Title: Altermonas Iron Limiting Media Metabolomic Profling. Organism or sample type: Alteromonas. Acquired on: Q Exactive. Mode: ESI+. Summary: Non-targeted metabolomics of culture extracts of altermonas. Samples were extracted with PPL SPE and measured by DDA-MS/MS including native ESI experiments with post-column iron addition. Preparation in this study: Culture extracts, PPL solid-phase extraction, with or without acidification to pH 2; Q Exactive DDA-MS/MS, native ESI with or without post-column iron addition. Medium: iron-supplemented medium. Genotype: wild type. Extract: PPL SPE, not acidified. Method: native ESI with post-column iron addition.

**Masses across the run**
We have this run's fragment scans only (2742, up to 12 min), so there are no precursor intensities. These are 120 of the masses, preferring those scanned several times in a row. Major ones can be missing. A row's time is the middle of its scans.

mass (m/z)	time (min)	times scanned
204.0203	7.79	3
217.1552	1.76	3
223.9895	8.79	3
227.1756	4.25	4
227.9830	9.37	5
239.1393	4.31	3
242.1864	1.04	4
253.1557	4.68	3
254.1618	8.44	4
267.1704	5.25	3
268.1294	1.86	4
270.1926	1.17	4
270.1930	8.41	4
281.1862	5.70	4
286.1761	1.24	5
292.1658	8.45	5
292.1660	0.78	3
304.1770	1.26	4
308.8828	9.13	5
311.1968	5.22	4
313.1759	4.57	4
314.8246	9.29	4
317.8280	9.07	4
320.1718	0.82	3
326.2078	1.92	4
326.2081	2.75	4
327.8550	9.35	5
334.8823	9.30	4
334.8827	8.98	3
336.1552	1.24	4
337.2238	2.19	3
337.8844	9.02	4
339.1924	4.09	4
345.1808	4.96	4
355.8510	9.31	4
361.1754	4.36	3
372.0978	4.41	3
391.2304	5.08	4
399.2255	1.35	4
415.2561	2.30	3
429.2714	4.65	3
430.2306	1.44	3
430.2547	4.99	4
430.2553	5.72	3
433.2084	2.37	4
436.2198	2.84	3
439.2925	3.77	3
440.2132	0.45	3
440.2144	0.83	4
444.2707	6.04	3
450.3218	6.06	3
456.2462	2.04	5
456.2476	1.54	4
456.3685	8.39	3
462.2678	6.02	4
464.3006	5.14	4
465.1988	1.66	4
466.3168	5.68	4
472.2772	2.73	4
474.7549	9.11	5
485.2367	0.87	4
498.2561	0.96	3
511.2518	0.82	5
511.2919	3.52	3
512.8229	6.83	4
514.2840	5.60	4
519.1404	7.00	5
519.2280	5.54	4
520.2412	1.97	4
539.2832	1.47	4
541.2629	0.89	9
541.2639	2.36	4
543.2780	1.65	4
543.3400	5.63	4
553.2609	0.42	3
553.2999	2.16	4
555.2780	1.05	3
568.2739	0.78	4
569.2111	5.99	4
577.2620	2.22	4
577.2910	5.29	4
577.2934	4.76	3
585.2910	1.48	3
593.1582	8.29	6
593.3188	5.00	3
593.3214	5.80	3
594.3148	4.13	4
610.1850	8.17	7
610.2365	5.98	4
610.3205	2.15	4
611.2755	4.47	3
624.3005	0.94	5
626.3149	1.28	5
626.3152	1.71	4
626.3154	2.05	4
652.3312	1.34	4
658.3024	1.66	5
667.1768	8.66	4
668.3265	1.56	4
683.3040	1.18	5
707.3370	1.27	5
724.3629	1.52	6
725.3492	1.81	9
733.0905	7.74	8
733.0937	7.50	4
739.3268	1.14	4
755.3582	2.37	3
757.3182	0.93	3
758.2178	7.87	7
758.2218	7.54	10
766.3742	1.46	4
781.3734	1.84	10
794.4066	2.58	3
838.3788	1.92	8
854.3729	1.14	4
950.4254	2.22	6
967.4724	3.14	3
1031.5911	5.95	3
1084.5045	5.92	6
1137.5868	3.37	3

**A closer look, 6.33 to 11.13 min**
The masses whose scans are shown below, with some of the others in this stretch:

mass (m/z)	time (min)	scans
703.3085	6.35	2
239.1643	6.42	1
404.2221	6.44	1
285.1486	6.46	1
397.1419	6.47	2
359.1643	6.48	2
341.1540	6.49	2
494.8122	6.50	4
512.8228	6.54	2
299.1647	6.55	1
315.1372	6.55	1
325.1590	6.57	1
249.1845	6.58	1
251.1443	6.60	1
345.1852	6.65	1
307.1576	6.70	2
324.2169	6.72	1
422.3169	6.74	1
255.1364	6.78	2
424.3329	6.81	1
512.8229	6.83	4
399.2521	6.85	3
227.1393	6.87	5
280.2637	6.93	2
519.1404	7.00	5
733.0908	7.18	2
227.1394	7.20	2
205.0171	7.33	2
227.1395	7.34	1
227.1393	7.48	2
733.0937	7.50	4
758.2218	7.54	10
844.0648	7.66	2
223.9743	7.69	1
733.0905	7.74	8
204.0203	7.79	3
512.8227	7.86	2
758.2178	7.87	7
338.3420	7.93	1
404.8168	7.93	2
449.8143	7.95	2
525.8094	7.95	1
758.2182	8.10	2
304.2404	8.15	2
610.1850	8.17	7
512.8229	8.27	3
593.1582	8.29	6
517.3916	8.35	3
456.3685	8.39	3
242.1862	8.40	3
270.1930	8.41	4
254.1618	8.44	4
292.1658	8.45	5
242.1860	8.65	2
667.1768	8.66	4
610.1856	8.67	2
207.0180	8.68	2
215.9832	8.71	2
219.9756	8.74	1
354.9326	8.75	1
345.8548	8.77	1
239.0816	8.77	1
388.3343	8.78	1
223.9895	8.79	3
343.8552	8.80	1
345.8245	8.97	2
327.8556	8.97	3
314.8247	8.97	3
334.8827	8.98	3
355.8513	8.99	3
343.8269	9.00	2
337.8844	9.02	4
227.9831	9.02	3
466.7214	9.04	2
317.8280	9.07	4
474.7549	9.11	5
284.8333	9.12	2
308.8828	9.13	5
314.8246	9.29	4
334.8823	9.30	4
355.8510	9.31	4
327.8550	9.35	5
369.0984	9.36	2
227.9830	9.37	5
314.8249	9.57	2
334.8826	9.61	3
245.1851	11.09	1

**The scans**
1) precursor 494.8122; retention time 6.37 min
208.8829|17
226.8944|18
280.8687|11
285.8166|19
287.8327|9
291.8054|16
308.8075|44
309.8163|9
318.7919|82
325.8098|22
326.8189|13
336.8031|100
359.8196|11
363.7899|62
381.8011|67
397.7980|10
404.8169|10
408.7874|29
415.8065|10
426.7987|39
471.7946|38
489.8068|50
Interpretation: Reads as inorganic or metal-containing ion.

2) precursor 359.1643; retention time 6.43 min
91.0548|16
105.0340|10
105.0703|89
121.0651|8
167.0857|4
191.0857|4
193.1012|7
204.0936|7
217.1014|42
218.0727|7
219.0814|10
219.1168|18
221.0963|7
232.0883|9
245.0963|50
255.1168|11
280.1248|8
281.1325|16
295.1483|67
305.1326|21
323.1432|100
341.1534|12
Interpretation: The ion is C24H23O3+.
Annotated peaks: 91.0548 = C7H7+; 105.0340 = C7H5O+; 105.0703 = C8H9+; 121.0651 = C8H9O+; 167.0857 = C13H11+; 191.0857 = C15H11+; 193.1012 = C15H13+; 217.1014 = C17H13+; 219.0814 = C16H11O+; 219.1168 = C17H15+; 221.0963 = C16H13O+; 245.0963 = C18H13O+; 255.1168 = C20H15+; 281.1325 = C22H17+; 295.1483 = C23H19+; 305.1326 = C24H17+; 323.1432 = C24H19O+; 341.1534 = C24H21O2+

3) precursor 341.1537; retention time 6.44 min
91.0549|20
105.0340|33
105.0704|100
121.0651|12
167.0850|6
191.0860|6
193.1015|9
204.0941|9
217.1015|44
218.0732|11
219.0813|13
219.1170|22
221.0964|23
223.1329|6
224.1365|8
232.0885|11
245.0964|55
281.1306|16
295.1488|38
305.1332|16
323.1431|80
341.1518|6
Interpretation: The ion is C24H21O2+.
Annotated peaks: 91.0549 = C7H7+; 105.0340 = C7H5O+; 105.0704 = C8H9+; 121.0651 = C8H9O+; 167.0850 = C13H11+; 191.0860 = C15H11+; 193.1015 = C15H13+; 217.1015 = C17H13+; 218.0732 = C16H10O+•; 219.0813 = C16H11O+; 219.1170 = C17H15+; 221.0964 = C16H13O+; 232.0885 = C17H12O+•; 245.0964 = C18H13O+; 295.1488 = C23H19+; 305.1332 = C24H17+; 323.1431 = C24H19O+; 341.1518 = C24H21O2+ (precursor)

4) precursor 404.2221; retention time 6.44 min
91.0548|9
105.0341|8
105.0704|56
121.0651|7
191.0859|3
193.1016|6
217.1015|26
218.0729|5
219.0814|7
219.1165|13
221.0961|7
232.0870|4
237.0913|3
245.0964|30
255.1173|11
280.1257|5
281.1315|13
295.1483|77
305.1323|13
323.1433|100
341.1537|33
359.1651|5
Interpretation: C26H30NO3+; most likely C26H26O3 as [M+NH4]+. No structure assigned.
Annotated peaks: 91.0548 = C7H7+; 105.0341 = C7H5O+; 105.0704 = C8H9+; 121.0651 = C8H9O+; 193.1016 = C15H13+; 217.1015 = C17H13+; 219.0814 = C16H11O+; 219.1165 = C17H15+; 221.0961 = C16H13O+; 245.0964 = C18H13O+; 255.1173 = C20H15+; 295.1483 = C23H19+; 305.1323 = C24H17+; 323.1433 = C24H19O+; 341.1537 = C24H21O2+; 359.1651 = C24H23O3+

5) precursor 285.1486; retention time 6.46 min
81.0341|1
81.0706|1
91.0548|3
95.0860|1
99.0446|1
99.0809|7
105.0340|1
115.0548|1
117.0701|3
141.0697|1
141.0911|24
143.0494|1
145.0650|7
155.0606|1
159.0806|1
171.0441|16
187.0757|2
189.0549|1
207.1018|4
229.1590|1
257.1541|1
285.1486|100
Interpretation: The ion is C18H21O3+.
Annotated peaks: 81.0341 = C5H5O+; 81.0706 = C6H9+; 91.0548 = C7H7+; 95.0860 = C7H11+; 99.0809 = C6H11O+; 117.0701 = C9H9+; 141.0911 = C8H13O2+; 145.0650 = C10H9O+; 171.0441 = C11H7O2+; 187.0757 = C12H11O2+; 189.0549 = C11H9O3+; 207.1018 = C12H15O3+; 229.1590 = C16H21O+; 285.1486 = C18H21O3+ (precursor)

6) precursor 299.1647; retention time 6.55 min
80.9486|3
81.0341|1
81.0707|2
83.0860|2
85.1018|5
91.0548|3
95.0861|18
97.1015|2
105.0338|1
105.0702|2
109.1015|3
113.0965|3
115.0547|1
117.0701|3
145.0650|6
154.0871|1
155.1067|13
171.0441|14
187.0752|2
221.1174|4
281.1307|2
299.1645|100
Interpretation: The ion is C19H23O3+.
Annotated peaks: 81.0341 = C5H5O+; 81.0707 = C6H9+; 83.0860 = C6H11+; 85.1018 = C6H13+; 91.0548 = C7H7+; 95.0861 = C7H11+; 97.1015 = C7H13+; 105.0338 = C7H5O+; 105.0702 = C8H9+; 109.1015 = C8H13+; 113.0965 = C7H13O+; 115.0547 = C9H7+; 117.0701 = C9H9+; 145.0650 = C10H9O+; 155.1067 = C9H15O2+; 171.0441 = C11H7O2+; 187.0752 = C12H11O2+; 221.1174 = C13H17O3+; 299.1645 = C19H23O3+ (precursor)

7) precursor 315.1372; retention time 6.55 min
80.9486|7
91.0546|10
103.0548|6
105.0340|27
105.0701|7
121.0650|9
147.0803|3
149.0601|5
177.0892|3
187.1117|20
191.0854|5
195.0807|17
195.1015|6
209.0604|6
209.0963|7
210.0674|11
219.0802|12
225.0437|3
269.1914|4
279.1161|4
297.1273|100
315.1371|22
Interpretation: C22H19O2+; most likely C22H18O2 as [M+H]+. No structure assigned.
Annotated peaks: 91.0546 = C7H7+; 103.0548 = C8H7+; 105.0340 = C7H5O+; 105.0701 = C8H9+; 121.0650 = C8H9O+; 149.0601 = C9H9O2+; 191.0854 = C15H11+; 195.0807 = C14H11O+; 209.0604 = C14H9O2+; 209.0963 = C15H13O+; 210.0674 = C14H10O2+•; 219.0802 = C16H11O+; 279.1161 = C22H15+; 297.1273 = C22H17O+; 315.1371 = C22H19O2+ (precursor)

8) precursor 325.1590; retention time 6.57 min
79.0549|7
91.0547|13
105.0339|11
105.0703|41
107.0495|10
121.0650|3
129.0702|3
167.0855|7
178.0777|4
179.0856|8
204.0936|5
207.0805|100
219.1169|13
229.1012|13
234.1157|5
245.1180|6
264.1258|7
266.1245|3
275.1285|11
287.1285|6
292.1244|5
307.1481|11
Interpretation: The ion is C24H21O+.
Annotated peaks: 79.0549 = C6H7+; 91.0547 = C7H7+; 105.0339 = C7H5O+; 105.0703 = C8H9+; 107.0495 = C7H7O+; 167.0855 = C13H11+; 179.0856 = C14H11+; 207.0805 = C15H11O+; 219.1169 = C17H15+; 229.1012 = C18H13+; 307.1481 = C24H19+

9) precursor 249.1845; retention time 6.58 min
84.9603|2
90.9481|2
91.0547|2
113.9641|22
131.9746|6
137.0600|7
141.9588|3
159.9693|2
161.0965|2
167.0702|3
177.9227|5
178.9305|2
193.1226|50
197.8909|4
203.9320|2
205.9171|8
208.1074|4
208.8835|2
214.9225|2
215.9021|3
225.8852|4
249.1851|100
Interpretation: Best ion formula, uncertain: C16H25O2+.
Annotated peaks: 137.0600 = C8H9O2+; 193.1226 = C12H17O2+; 249.1851 = C16H25O2+ (precursor)

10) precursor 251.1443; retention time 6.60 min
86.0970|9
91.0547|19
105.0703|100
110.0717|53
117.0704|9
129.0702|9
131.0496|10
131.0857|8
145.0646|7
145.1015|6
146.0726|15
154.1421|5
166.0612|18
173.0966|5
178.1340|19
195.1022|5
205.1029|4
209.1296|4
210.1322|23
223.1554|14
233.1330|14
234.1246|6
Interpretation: Precursor loses H2O to 233.1330. Small ions: 145.1015 C11H13+, 131.0857 C10H11+, 129.0702 C10H9+, 117.0704 C9H9+, 105.0703 C8H9+, 91.0547 C7H7+, 86.0970 C5H12N+.

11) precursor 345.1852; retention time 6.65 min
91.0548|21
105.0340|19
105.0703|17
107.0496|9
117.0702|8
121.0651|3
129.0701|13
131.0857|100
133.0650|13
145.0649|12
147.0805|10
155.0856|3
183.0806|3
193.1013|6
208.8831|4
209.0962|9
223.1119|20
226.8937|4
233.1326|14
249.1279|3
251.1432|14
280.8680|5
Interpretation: Best ion formula, uncertain: C24H25O2+.
Annotated peaks: 91.0548 = C7H7+; 105.0340 = C7H5O+; 105.0703 = C8H9+; 107.0496 = C7H7O+; 117.0702 = C9H9+; 129.0701 = C10H9+; 131.0857 = C10H11+; 133.0650 = C9H9O+; 145.0649 = C10H9O+; 147.0805 = C10H11O+; 193.1013 = C15H13+; 209.0962 = C15H13O+; 223.1119 = C16H15O+; 233.1326 = C18H17+; 251.1432 = C18H19O+

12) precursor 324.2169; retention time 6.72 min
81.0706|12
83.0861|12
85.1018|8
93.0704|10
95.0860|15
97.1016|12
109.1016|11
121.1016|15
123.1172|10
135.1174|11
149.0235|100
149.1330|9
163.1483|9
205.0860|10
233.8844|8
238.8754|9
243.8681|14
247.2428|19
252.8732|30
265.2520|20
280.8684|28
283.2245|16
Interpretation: The ion is C18H30NO4+.
Annotated peaks: 81.0706 = C6H9+; 83.0861 = C6H11+; 85.1018 = C6H13+; 93.0704 = C7H9+; 95.0860 = C7H11+; 97.1016 = C7H13+; 109.1016 = C8H13+; 121.1016 = C9H13+; 123.1172 = C9H15+; 135.1174 = C10H15+; 149.0235 = C8H5O3+; 149.1330 = C11H17+; 163.1483 = C12H19+

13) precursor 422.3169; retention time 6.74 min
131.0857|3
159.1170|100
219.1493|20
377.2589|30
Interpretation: The ion is C27H40N3O+.
Annotated peaks: 159.1170 = C12H15+; 219.1493 = C13H19N2O+; 377.2589 = C25H33N2O+

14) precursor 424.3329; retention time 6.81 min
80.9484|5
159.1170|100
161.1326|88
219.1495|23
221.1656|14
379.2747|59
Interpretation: The ion is C27H42N3O+.
Annotated peaks: 159.1170 = C12H15+; 161.1326 = C12H17+; 219.1495 = C13H19N2O+; 221.1656 = C13H21N2O+; 379.2747 = C25H35N2O+

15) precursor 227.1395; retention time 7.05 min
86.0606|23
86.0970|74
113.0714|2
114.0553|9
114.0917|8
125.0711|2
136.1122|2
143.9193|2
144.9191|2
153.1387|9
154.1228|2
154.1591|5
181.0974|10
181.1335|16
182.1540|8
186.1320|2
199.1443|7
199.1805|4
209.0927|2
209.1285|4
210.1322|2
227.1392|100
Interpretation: C11H19N2O3+; most likely C11H18N2O3 as [M+H]+. No structure assigned.
Ranked candidates for C11H18N2O3 [M+H]+: cyclo(L-Leu-L-4-Hyp), CC(C)CC1NC(=O)C2CC(O)CN2C1=O: 15%; CC(C)CC1NC(=O)C2C(O)CCN2C1=O: 11%; CCC(C)C1NC(=O)C2CC(O)CN2C1=O: 6%; CCC(C)C1NC(=O)C2C(O)CCN2C1=O: 4%; CC(C)CC1N=C(O)C2CCC(O)N2C1=O: 3%; not listed: 61%
Annotated peaks: 86.0606 = C4H8NO+; 86.0970 = C5H12N+; 114.0553 = C5H8NO2+; 114.0917 = C6H12NO+; 153.1387 = C9H17N2+; 181.0974 = C9H13N2O2+; 181.1335 = C10H17N2O+; 199.1443 = C10H19N2O2+; 209.1285 = C11H17N2O2+; 227.1392 = C11H19N2O3+ (precursor)

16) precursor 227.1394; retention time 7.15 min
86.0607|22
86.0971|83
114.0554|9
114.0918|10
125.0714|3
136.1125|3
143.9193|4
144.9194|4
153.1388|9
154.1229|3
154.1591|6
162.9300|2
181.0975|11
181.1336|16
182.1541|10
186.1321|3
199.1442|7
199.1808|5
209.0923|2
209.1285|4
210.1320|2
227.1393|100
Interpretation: C11H19N2O3+; most likely C11H18N2O3 as [M+H]+. No structure assigned. Class: Carboxylic acids and derivatives.
Ranked candidates for C11H18N2O3 [M+H]+: cyclo(L-Leu-L-4-Hyp), CC(C)CC1NC(=O)C2CC(O)CN2C1=O: 15%; CC(C)CC1NC(=O)C2C(O)CCN2C1=O: 11%; CCC(C)C1NC(=O)C2CC(O)CN2C1=O: 6%; CCC(C)C1NC(=O)C2C(O)CCN2C1=O: 4%; CC(C)CC1N=C(O)C2CCC(O)N2C1=O: 3%; not listed: 61%
Annotated peaks: 86.0607 = C4H8NO+; 86.0971 = C5H12N+; 114.0554 = C5H8NO2+; 114.0918 = C6H12NO+; 153.1388 = C9H17N2+; 181.0975 = C9H13N2O2+; 181.1336 = C10H17N2O+; 199.1442 = C10H19N2O2+; 209.1285 = C11H17N2O2+; 227.1393 = C11H19N2O3+ (precursor)

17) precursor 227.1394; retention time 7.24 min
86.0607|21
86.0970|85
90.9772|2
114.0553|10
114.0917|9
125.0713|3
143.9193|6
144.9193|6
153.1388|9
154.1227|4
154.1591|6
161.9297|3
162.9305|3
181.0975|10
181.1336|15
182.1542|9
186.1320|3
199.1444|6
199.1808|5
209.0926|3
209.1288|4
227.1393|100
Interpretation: C11H19N2O3+; most likely C11H18N2O3 as [M+H]+. No structure assigned.
Ranked candidates for C11H18N2O3 [M+H]+: cyclo(L-Leu-L-4-Hyp), CC(C)CC1NC(=O)C2CC(O)CN2C1=O: 15%; CC(C)CC1NC(=O)C2C(O)CCN2C1=O: 11%; CCC(C)C1NC(=O)C2CC(O)CN2C1=O: 6%; CCC(C)C1NC(=O)C2C(O)CCN2C1=O: 4%; CC(C)CC1N=C(O)C2CCC(O)N2C1=O: 3%; not listed: 61%
Annotated peaks: 86.0607 = C4H8NO+; 86.0970 = C5H12N+; 114.0553 = C5H8NO2+; 114.0917 = C6H12NO+; 153.1388 = C9H17N2+; 154.1227 = C9H16NO+; 181.0975 = C9H13N2O2+; 181.1336 = C10H17N2O+; 199.1444 = C10H19N2O2+; 209.1288 = C11H17N2O2+; 227.1393 = C11H19N2O3+ (precursor)

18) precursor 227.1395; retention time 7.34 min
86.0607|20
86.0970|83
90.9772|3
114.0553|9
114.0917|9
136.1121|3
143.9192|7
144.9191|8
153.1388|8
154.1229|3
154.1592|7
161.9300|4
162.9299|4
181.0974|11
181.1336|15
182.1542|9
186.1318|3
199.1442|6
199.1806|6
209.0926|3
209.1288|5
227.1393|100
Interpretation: C11H19N2O3+; most likely C11H18N2O3 as [M+H]+. No structure assigned.
Ranked candidates for C11H18N2O3 [M+H]+: cyclo(L-Leu-L-4-Hyp), CC(C)CC1NC(=O)C2CC(O)CN2C1=O: 15%; CC(C)CC1NC(=O)C2C(O)CCN2C1=O: 11%; CCC(C)C1NC(=O)C2CC(O)CN2C1=O: 6%; CCC(C)C1NC(=O)C2C(O)CCN2C1=O: 4%; CC(C)CC1N=C(O)C2CCC(O)N2C1=O: 3%; not listed: 61%
Annotated peaks: 86.0607 = C4H8NO+; 86.0970 = C5H12N+; 114.0553 = C5H8NO2+; 114.0917 = C6H12NO+; 153.1388 = C9H17N2+; 181.0974 = C9H13N2O2+; 181.1336 = C10H17N2O+; 199.1442 = C10H19N2O2+; 209.1288 = C11H17N2O2+; 227.1393 = C11H19N2O3+ (precursor)

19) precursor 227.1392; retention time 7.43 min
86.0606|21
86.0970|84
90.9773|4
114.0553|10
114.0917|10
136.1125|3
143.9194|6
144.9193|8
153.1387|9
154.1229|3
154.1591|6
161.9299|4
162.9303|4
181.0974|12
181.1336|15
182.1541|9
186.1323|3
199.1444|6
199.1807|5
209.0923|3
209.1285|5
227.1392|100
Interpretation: C11H19N2O3+; most likely C11H18N2O3 as [M+H]+. No structure assigned.
Ranked candidates for C11H18N2O3 [M+H]+: cyclo(L-Leu-L-4-Hyp), CC(C)CC1NC(=O)C2CC(O)CN2C1=O: 15%; CC(C)CC1NC(=O)C2C(O)CCN2C1=O: 11%; CCC(C)C1NC(=O)C2CC(O)CN2C1=O: 6%; CCC(C)C1NC(=O)C2C(O)CCN2C1=O: 4%; CC(C)CC1N=C(O)C2CCC(O)N2C1=O: 3%; not listed: 61%
Annotated peaks: 86.0606 = C4H8NO+; 86.0970 = C5H12N+; 114.0553 = C5H8NO2+; 114.0917 = C6H12NO+; 153.1387 = C9H17N2+; 181.0974 = C9H13N2O2+; 181.1336 = C10H17N2O+; 199.1444 = C10H19N2O2+; 209.1285 = C11H17N2O2+; 227.1392 = C11H19N2O3+ (precursor)

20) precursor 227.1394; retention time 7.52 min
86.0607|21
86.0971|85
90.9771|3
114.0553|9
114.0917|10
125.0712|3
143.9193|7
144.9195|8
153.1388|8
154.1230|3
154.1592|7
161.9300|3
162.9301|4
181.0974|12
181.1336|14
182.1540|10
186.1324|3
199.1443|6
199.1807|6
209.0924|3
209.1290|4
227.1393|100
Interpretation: C11H19N2O3+; most likely C11H18N2O3 as [M+H]+. No structure assigned.
Ranked candidates for C11H18N2O3 [M+H]+: cyclo(L-Leu-L-4-Hyp), CC(C)CC1NC(=O)C2CC(O)CN2C1=O: 15%; CC(C)CC1NC(=O)C2C(O)CCN2C1=O: 11%; CCC(C)C1NC(=O)C2CC(O)CN2C1=O: 6%; CCC(C)C1NC(=O)C2C(O)CCN2C1=O: 4%; CC(C)CC1N=C(O)C2CCC(O)N2C1=O: 3%; not listed: 61%
Annotated peaks: 86.0607 = C4H8NO+; 86.0971 = C5H12N+; 114.0553 = C5H8NO2+; 114.0917 = C6H12NO+; 153.1388 = C9H17N2+; 181.0974 = C9H13N2O2+; 181.1336 = C10H17N2O+; 199.1443 = C10H19N2O2+; 209.1290 = C11H17N2O2+; 227.1393 = C11H19N2O3+ (precursor)

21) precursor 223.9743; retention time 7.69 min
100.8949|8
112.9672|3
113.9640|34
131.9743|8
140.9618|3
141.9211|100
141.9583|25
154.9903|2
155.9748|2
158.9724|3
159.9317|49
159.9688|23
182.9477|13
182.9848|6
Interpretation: Reads as inorganic or metal-containing ion.

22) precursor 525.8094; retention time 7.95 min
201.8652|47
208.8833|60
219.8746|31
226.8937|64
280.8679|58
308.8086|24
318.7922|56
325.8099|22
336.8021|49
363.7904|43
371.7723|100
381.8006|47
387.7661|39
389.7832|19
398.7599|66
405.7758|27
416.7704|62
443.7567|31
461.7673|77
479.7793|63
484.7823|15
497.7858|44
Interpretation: Reads as inorganic or metal-containing ion.

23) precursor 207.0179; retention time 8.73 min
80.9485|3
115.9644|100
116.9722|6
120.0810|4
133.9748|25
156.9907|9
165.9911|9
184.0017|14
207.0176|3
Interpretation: Reads as inorganic or metal-containing ion.

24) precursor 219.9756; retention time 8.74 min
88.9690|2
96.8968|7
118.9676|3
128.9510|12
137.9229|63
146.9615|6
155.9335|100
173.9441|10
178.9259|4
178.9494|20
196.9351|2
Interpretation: Reads as inorganic or metal-containing ion.

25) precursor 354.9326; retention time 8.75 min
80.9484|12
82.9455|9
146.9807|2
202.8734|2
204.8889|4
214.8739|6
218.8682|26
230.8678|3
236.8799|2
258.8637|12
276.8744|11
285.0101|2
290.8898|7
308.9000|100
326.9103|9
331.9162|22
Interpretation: Reads as inorganic or metal-containing ion.

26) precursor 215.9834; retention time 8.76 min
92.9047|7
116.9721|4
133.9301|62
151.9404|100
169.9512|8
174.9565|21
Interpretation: Reads as inorganic or metal-containing ion.

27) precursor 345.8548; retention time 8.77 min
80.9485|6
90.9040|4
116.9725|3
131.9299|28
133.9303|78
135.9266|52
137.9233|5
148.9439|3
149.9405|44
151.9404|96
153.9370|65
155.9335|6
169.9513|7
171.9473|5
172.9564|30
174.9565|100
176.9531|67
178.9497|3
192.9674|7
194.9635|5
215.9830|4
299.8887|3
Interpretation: Reads as inorganic or metal-containing ion.

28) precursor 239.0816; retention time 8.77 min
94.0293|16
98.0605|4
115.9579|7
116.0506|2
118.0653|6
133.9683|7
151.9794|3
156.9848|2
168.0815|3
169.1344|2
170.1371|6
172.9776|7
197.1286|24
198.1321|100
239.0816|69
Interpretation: Best ion formula, uncertain: C14H11N2O2+. The call may need more than this one scan. Some main peaks are unassigned, so the spectrum may be mixed.

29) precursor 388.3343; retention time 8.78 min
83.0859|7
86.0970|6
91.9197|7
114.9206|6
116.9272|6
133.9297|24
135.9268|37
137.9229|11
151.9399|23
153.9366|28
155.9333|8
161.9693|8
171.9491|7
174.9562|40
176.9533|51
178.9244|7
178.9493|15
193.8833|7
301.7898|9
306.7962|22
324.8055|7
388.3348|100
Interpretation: Small ions: 86.0970 C5H12N+, 83.0859 C6H11+.

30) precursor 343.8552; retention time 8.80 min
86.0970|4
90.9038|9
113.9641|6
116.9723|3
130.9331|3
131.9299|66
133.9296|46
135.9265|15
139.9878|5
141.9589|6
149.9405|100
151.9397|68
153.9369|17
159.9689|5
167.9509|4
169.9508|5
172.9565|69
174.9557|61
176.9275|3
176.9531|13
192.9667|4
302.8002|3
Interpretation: Reads as inorganic or metal-containing ion.

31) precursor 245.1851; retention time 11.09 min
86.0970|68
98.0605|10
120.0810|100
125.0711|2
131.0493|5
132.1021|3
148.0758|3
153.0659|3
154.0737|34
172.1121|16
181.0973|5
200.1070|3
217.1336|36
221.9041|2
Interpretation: C12H25N2O3+; most likely C12H24N2O3 as [M+H]+. No structure assigned.
Annotated peaks: 86.0970 = C5H12N+; 98.0605 = C5H8NO+; 120.0810 = C8H10N+; 131.0493 = C9H7O+

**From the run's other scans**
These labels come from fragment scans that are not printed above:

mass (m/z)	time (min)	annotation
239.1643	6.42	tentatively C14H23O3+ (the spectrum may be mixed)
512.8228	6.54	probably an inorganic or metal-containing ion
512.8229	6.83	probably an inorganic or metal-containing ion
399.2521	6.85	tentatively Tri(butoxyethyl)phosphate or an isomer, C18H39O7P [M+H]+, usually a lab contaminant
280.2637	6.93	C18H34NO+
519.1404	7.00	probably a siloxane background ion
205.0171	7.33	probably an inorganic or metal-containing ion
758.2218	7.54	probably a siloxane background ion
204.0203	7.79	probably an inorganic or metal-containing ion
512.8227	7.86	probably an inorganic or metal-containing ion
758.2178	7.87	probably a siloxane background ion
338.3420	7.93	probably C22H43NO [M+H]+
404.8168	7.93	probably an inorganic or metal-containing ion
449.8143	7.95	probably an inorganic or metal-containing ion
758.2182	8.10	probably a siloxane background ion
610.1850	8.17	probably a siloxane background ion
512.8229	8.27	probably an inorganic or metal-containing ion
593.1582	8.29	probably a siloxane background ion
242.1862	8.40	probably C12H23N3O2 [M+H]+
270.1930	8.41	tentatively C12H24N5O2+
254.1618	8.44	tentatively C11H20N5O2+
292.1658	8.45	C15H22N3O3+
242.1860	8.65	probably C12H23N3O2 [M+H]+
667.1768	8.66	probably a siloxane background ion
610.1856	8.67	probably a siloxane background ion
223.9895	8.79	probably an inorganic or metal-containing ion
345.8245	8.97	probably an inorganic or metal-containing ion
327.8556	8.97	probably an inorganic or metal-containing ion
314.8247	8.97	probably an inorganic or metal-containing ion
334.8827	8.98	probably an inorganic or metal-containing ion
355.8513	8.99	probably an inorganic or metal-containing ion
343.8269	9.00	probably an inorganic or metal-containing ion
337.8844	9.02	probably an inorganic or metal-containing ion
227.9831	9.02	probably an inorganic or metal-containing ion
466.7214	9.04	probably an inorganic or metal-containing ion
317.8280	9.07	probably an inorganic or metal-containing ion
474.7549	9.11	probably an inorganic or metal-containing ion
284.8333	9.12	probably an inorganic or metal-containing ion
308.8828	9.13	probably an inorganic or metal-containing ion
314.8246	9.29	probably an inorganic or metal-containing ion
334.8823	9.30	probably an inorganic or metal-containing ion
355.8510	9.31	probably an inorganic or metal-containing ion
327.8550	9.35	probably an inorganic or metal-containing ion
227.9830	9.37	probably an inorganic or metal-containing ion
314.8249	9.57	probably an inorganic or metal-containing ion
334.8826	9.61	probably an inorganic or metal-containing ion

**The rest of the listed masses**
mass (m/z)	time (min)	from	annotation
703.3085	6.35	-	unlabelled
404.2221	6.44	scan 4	probably C26H26O3 [M+NH4]+
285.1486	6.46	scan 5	C18H21O3+
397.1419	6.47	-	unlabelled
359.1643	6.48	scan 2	C24H23O3+
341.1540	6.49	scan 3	C24H21O2+
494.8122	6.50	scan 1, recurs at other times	probably an inorganic or metal-containing ion (perhaps background, or a peak's tail)
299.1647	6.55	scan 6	C19H23O3+
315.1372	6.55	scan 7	probably C22H18O2 [M+H]+
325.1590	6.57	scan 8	C24H21O+
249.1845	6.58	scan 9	tentatively C16H25O2+
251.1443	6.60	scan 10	unlabelled
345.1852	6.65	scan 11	tentatively C24H25O2+
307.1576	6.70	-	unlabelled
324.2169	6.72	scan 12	C18H30NO4+
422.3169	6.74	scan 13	C27H40N3O+
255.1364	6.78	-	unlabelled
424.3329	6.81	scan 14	C27H42N3O+
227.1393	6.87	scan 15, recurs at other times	probably C11H18N2O3 [M+H]+ (perhaps background, or a peak's tail)
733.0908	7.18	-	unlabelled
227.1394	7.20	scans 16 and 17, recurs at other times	probably C11H18N2O3 [M+H]+ (perhaps background, or a peak's tail)
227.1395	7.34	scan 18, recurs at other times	probably C11H18N2O3 [M+H]+ (perhaps background, or a peak's tail)
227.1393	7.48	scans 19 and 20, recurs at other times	probably C11H18N2O3 [M+H]+ (perhaps background, or a peak's tail)
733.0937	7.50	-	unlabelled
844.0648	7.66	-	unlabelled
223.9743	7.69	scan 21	probably an inorganic or metal-containing ion
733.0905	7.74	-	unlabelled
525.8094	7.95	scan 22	probably an inorganic or metal-containing ion
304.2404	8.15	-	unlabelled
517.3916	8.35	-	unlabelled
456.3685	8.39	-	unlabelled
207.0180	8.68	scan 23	probably an inorganic or metal-containing ion
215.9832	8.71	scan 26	probably an inorganic or metal-containing ion
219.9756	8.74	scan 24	probably an inorganic or metal-containing ion
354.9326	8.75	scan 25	probably an inorganic or metal-containing ion
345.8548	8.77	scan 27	probably an inorganic or metal-containing ion
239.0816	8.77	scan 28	tentatively C14H11N2O2+ (the spectrum may be mixed)
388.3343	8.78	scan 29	unlabelled
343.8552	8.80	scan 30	probably an inorganic or metal-containing ion
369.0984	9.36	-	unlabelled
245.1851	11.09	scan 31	probably C12H24N2O3 [M+H]+